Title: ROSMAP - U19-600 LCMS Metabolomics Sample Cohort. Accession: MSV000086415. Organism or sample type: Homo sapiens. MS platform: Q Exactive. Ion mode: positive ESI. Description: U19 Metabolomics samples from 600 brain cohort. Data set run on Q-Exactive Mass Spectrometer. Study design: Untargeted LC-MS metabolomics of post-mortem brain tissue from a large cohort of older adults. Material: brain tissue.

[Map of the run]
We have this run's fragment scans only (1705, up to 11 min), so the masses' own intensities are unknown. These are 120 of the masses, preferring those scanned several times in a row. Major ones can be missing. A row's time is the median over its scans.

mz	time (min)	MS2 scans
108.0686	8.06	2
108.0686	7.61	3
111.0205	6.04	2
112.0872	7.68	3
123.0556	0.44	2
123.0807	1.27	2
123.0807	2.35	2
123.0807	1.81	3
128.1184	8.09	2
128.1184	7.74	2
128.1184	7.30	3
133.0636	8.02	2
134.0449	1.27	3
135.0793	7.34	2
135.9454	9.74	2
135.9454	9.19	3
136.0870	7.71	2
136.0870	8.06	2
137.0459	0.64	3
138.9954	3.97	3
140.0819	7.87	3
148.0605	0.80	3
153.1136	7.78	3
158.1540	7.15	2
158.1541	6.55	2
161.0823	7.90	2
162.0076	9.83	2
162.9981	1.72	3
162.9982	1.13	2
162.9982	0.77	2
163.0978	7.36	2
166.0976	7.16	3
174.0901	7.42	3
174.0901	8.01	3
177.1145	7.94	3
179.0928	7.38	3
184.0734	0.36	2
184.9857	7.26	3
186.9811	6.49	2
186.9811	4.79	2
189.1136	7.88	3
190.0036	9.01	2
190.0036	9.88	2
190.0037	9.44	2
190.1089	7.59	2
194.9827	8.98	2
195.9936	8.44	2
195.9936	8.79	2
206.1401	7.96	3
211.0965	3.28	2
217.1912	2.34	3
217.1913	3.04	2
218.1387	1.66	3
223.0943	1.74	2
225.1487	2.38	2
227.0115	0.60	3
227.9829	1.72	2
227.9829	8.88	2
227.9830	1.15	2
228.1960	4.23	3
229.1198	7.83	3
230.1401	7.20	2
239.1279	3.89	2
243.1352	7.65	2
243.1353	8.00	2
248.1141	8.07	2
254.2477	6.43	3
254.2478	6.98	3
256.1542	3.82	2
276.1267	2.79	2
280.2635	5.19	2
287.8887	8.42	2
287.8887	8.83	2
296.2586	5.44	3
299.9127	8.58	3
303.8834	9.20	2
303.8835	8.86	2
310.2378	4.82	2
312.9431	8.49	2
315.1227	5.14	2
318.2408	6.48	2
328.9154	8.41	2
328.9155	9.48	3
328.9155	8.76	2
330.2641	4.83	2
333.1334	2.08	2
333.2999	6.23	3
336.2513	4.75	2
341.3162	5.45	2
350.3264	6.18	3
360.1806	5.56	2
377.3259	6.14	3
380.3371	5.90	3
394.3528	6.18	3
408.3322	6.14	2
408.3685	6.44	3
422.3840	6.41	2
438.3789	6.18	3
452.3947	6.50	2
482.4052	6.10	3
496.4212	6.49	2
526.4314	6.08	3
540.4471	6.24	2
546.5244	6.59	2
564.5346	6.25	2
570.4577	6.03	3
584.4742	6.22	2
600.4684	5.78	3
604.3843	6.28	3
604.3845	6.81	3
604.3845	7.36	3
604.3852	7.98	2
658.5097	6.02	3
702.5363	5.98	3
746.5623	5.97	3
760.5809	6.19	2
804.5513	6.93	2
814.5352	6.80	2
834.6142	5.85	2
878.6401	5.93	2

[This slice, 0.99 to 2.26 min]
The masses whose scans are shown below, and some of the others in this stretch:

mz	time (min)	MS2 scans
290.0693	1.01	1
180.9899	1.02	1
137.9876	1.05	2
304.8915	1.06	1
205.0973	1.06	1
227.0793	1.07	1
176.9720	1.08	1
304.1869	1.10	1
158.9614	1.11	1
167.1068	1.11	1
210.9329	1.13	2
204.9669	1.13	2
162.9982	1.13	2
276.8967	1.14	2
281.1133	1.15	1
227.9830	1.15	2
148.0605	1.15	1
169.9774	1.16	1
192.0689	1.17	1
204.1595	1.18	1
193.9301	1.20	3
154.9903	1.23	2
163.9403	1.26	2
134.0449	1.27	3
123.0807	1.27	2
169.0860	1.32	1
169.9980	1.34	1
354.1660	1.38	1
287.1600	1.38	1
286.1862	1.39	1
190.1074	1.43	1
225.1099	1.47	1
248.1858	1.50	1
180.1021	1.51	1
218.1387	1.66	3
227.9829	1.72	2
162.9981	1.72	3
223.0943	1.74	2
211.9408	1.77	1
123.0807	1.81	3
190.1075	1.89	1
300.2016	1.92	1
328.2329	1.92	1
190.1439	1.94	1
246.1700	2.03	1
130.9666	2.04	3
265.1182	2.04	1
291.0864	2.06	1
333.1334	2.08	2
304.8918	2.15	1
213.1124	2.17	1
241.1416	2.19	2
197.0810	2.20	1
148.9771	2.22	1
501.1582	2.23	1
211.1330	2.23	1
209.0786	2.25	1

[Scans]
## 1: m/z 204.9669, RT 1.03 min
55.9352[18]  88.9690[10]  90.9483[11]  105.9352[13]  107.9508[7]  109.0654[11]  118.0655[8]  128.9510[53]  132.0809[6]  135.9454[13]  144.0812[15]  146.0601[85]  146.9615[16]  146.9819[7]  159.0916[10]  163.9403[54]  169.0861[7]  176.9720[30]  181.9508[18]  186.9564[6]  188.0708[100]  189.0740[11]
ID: Reads as inorganic or metal-containing ion. (p = 0.80)

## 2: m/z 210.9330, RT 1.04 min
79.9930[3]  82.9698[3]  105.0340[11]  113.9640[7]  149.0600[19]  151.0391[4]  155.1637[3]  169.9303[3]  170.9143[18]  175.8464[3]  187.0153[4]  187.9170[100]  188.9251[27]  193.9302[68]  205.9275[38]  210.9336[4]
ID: Reads as inorganic or metal-containing ion. (p = 0.80)

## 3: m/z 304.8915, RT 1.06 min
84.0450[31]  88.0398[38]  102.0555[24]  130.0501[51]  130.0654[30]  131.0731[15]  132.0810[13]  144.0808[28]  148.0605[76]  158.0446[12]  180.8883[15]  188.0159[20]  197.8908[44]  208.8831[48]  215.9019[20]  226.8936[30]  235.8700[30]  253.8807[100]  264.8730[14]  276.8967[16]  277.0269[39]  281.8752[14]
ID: Reads as inorganic or metal-containing ion. (p = 0.80)

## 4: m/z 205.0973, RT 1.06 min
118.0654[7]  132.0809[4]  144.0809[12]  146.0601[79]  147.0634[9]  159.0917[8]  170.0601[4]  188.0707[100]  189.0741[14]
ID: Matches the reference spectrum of Tryptophan. Formula C11H12N2O2, ion [M+H]+, structure NC(Cc1c[nH]c2ccccc12)C(=O)O. The spectrum does not separate it from O=C(O)CNCc1c[nH]c2ccccc12.
Assigned peaks:
- m/z 118.0654 C8H8N+ (loss of C3H5NO2)
- m/z 132.0809 C9H10N+ (loss of C2H3NO2)
- m/z 144.0809 C10H10N+ (loss of CH3NO2)
- m/z 146.0601 C9H8NO+ (loss of C2H5NO)
- m/z 159.0917 C10H11N2+ (loss of CH2O2)
- m/z 170.0601 C11H8NO+ (loss of H2O + NH3)
- m/z 188.0707 C11H10NO2+ (loss of NH3)

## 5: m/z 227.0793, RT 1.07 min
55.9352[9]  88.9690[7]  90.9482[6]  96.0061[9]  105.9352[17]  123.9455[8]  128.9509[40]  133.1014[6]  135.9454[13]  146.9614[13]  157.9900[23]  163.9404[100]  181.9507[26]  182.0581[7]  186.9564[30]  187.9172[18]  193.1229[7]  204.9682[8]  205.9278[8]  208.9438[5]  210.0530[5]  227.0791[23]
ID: Appears at about the same time as scan 4, and together they fit one molecule, C11H12N2O2, as [M+H]+ there and [M+Na]+ here. So this ion is probably C11H12N2NaO2+.

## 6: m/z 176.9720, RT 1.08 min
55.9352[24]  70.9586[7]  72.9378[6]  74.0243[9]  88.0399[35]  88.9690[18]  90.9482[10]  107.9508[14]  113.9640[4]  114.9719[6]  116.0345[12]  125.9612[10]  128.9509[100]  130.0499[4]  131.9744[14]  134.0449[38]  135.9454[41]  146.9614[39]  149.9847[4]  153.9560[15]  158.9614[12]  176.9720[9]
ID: Reads as inorganic or metal-containing ion. (p = 0.80)

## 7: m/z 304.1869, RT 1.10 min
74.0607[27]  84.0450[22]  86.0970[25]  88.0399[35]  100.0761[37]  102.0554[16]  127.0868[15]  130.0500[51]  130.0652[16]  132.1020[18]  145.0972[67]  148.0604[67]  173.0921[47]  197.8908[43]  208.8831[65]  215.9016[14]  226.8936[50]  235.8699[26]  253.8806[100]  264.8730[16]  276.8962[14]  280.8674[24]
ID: Best ion formula, uncertain: C13H26N3O5+. (p = 0.64).
Assigned peaks:
- m/z 74.0607 C3H8NO+
- m/z 84.0450 C4H6NO+
- m/z 86.0970 C5H12N+
- m/z 88.0399 C3H6NO2+
- m/z 100.0761 C5H10NO+
- m/z 102.0554 C4H8NO2+
- m/z 127.0868 C6H11N2O+
- m/z 130.0500 C5H8NO3+
- m/z 130.0652 C9H8N+
- m/z 132.1020 C6H14NO2+
- m/z 145.0972 C6H13N2O2+
- m/z 148.0604 C5H10NO4+
- m/z 173.0921 C7H13N2O3+

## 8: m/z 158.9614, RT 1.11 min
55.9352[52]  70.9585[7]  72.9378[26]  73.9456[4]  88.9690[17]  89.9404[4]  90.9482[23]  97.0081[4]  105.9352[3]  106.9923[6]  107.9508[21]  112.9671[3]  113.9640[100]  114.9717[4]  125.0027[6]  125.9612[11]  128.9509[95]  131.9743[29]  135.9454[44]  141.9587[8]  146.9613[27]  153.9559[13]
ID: Reads as salt cluster ion. (p = 0.80)

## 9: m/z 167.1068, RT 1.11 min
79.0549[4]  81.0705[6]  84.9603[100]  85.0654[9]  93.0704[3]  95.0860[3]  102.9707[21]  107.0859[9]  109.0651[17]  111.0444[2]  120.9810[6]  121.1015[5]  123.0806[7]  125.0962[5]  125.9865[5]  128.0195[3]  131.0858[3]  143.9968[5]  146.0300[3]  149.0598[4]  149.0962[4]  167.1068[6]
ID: Ion C10H15O2+, likely [M+H]+ of C10H14O2; structure open. Some main peaks are unassigned, so the spectrum may be mixed.

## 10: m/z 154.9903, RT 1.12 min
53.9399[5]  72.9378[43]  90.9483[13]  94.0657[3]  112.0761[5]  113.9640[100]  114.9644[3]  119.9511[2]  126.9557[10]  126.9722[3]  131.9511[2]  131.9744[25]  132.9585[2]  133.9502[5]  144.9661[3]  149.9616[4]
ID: Reads as inorganic or metal-containing ion. (p = 0.80)

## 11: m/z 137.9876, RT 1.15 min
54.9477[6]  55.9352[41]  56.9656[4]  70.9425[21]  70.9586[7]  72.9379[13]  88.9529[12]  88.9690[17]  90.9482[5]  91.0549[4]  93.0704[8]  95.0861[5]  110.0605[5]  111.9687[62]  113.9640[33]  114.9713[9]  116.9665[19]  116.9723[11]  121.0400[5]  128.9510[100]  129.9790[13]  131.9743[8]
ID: Reads as inorganic or metal-containing ion. (p = 0.80)

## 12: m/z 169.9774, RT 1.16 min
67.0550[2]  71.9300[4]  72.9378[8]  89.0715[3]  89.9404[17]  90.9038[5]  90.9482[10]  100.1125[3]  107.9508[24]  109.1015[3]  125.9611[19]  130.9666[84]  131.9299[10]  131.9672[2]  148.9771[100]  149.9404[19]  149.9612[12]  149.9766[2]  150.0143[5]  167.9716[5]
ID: Reads as inorganic or metal-containing ion. (p = 0.80)

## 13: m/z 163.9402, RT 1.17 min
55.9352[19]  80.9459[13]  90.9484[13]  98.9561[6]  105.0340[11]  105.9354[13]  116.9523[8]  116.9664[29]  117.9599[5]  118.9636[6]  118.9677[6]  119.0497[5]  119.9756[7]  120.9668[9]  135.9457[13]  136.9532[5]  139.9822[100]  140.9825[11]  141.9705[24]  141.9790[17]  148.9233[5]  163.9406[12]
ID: Reads as inorganic or metal-containing ion. (p = 0.80)

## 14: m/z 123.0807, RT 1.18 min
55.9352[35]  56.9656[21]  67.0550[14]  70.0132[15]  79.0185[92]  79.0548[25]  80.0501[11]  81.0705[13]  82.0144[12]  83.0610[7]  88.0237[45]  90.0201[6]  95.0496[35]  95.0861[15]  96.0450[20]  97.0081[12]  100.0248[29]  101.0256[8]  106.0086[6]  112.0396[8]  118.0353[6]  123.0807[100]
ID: Ion C8H11O+, likely [M+H]+ of C8H10O; structure open.

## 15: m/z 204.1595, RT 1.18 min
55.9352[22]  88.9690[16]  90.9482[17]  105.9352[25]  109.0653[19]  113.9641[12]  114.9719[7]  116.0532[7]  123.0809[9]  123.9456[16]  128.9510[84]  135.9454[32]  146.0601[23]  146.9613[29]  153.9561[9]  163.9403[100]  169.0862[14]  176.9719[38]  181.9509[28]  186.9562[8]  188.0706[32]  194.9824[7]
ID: Best ion formula, uncertain: C10H22NO3+. This scan alone may not settle the call. Some main peaks are unassigned, so the spectrum may be mixed.

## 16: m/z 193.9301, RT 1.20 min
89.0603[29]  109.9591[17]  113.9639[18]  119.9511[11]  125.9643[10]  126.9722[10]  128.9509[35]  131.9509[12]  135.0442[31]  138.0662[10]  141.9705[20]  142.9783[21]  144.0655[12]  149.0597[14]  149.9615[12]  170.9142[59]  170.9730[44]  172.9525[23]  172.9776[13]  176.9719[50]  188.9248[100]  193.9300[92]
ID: Reads as inorganic or metal-containing ion. (p = 0.65)

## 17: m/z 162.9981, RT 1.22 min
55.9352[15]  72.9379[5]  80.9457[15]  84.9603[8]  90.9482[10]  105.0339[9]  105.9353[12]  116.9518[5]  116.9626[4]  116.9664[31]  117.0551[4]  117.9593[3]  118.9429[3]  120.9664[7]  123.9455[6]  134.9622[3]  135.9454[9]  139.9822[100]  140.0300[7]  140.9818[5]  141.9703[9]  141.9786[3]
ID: Reads as inorganic or metal-containing ion. (p = 0.80)

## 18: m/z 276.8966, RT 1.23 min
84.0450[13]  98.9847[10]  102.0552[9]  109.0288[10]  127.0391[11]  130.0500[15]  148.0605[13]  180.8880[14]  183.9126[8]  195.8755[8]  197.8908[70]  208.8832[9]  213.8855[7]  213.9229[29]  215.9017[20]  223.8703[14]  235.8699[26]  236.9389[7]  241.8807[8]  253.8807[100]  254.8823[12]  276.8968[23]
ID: Reads as inorganic or metal-containing ion. (p = 0.80)

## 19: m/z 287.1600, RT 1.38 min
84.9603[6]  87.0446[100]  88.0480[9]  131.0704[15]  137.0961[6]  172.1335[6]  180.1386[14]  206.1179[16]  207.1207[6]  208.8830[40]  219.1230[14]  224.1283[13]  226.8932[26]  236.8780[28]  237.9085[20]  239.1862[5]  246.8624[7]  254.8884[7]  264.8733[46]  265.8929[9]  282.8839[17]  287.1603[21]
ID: By mass alone: 172.1335 C9H18NO2+, 137.0961 C9H13O+, 131.0704 C6H11O3+, 87.0446 C4H7O2+.

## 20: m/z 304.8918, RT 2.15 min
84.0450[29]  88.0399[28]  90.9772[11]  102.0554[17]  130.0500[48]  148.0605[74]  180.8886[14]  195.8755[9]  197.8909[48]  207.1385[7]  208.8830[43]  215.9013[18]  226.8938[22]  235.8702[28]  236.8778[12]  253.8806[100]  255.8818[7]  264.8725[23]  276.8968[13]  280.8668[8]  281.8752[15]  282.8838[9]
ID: Reads as inorganic or metal-containing ion. (p = 0.80)

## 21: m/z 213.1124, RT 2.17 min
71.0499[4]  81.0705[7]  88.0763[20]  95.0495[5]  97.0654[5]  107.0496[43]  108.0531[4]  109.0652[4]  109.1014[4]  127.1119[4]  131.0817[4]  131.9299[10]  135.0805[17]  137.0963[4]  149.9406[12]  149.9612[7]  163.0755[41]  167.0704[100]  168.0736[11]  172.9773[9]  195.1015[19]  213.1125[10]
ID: [M+H]+ of C11H16O4; best candidate, uncertain: 4-(3-hydroxypropyl)-2,6-dimethoxyphenol, COc1cc(CCCO)cc(OC)c1O. (p = 0.65). Likely class: Phenols.
Assigned peaks:
- m/z 81.0705 C6H9+
- m/z 95.0495 C6H7O+
- m/z 97.0654 C6H9O+
- m/z 107.0496 C7H7O+
- m/z 109.0652 C7H9O+
- m/z 109.1014 C8H13+
- m/z 135.0805 C9H11O+ (loss of C2H6O3)
- m/z 163.0755 C10H11O2+
- m/z 167.0704 C9H11O3+ (loss of C2H6O)
- m/z 195.1015 C11H15O3+ (loss of H2O)
- m/z 213.1125 C11H17O4+ precursor
Structure candidates for C11H16O4 [M+H]+, most likely first:
- 4-(3-hydroxypropyl)-2,6-dimethoxyphenol, COc1cc(CCCO)cc(OC)c1O, p=65%
- not listed, p=35%

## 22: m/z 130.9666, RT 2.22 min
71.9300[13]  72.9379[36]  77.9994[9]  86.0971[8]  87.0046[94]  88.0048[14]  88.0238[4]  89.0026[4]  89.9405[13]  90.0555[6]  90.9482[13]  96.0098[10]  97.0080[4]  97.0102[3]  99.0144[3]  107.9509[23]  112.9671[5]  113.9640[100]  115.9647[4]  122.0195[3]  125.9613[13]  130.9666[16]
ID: Reads as iron adduct ion (FeC2H5NO2+). (p = 0.97)

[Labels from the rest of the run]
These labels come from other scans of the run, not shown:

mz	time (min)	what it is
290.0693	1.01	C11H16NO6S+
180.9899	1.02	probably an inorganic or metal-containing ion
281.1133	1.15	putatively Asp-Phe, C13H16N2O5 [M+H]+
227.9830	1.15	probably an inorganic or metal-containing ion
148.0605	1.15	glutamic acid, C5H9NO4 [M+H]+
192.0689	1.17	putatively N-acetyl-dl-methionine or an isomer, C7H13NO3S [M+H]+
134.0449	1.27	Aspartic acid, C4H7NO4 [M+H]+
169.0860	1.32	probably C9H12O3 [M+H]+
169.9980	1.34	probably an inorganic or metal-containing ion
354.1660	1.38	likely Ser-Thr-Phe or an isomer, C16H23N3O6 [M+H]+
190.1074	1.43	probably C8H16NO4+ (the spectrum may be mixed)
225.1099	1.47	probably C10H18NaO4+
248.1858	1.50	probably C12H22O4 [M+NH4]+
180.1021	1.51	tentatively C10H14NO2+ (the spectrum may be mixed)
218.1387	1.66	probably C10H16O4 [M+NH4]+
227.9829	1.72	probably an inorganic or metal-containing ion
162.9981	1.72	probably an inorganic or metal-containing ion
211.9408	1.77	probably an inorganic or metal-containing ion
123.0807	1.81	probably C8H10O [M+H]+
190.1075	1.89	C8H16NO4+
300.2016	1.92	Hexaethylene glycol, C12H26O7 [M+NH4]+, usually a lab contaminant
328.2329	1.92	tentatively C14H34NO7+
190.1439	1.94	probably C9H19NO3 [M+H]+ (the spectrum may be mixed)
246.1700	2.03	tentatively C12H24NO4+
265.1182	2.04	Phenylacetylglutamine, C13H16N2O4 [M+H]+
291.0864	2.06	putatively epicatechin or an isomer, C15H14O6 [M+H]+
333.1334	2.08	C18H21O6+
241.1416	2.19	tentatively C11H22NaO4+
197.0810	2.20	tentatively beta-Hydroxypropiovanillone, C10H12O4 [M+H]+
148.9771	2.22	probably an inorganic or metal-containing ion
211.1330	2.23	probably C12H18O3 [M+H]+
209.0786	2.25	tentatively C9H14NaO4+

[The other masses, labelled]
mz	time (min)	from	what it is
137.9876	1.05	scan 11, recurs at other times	probably an inorganic or metal-containing ion (perhaps background, or a peak's tail)
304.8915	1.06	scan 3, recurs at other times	probably an inorganic or metal-containing ion (perhaps background, or a peak's tail)
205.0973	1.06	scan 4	putatively Tryptophan or an isomer, C11H12N2O2 [M+H]+
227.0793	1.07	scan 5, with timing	probably [M+Na]+ of the molecule that gives 205.0973 (putatively Tryptophan or an isomer)
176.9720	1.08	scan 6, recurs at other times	probably an inorganic or metal-containing ion (perhaps background, or a peak's tail)
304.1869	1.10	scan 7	tentatively C13H26N3O5+
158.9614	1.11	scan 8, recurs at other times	probably a salt cluster ion (perhaps background, or a peak's tail)
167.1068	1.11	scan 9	probably C10H14O2 [M+H]+ (the spectrum may be mixed)
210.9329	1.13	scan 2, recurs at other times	probably an inorganic or metal-containing ion (perhaps background, or a peak's tail)
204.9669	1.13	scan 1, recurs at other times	probably an inorganic or metal-containing ion (perhaps background, or a peak's tail)
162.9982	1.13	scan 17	probably an inorganic or metal-containing ion
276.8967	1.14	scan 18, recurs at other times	probably an inorganic or metal-containing ion (perhaps background, or a peak's tail)
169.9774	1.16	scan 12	probably an inorganic or metal-containing ion
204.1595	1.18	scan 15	tentatively C10H22NO3+ (the spectrum may be mixed)
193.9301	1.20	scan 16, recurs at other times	probably an inorganic or metal-containing ion (perhaps background, or a peak's tail)
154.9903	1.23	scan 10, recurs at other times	probably an inorganic or metal-containing ion (perhaps background, or a peak's tail)
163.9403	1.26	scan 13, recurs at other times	probably an inorganic or metal-containing ion (perhaps background, or a peak's tail)
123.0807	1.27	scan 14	probably C8H10O [M+H]+
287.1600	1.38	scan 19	unknown
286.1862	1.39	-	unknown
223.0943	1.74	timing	probably [M+Na]+ of the molecule that gives 218.1387 (C10H16O4)
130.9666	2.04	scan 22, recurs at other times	probably an iron adduct ion (perhaps background, or a peak's tail)
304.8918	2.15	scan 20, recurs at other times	probably an inorganic or metal-containing ion (perhaps background, or a peak's tail)
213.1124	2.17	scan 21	tentatively 4-(3-hydroxypropyl)-2,6-dimethoxyphenol, C11H16O4 [M+H]+
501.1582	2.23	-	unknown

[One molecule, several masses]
- At 1.06 min, 2 masses probably come from one molecule, putatively Tryptophan or an isomer (C11H12N2O2): 205.0973 [M+H]+ and 227.0793 [M+Na]+.
- At 1.66 min, 2 masses probably come from one molecule, C10H16O4: 218.1387 [M+NH4]+ and 223.0943 [M+Na]+.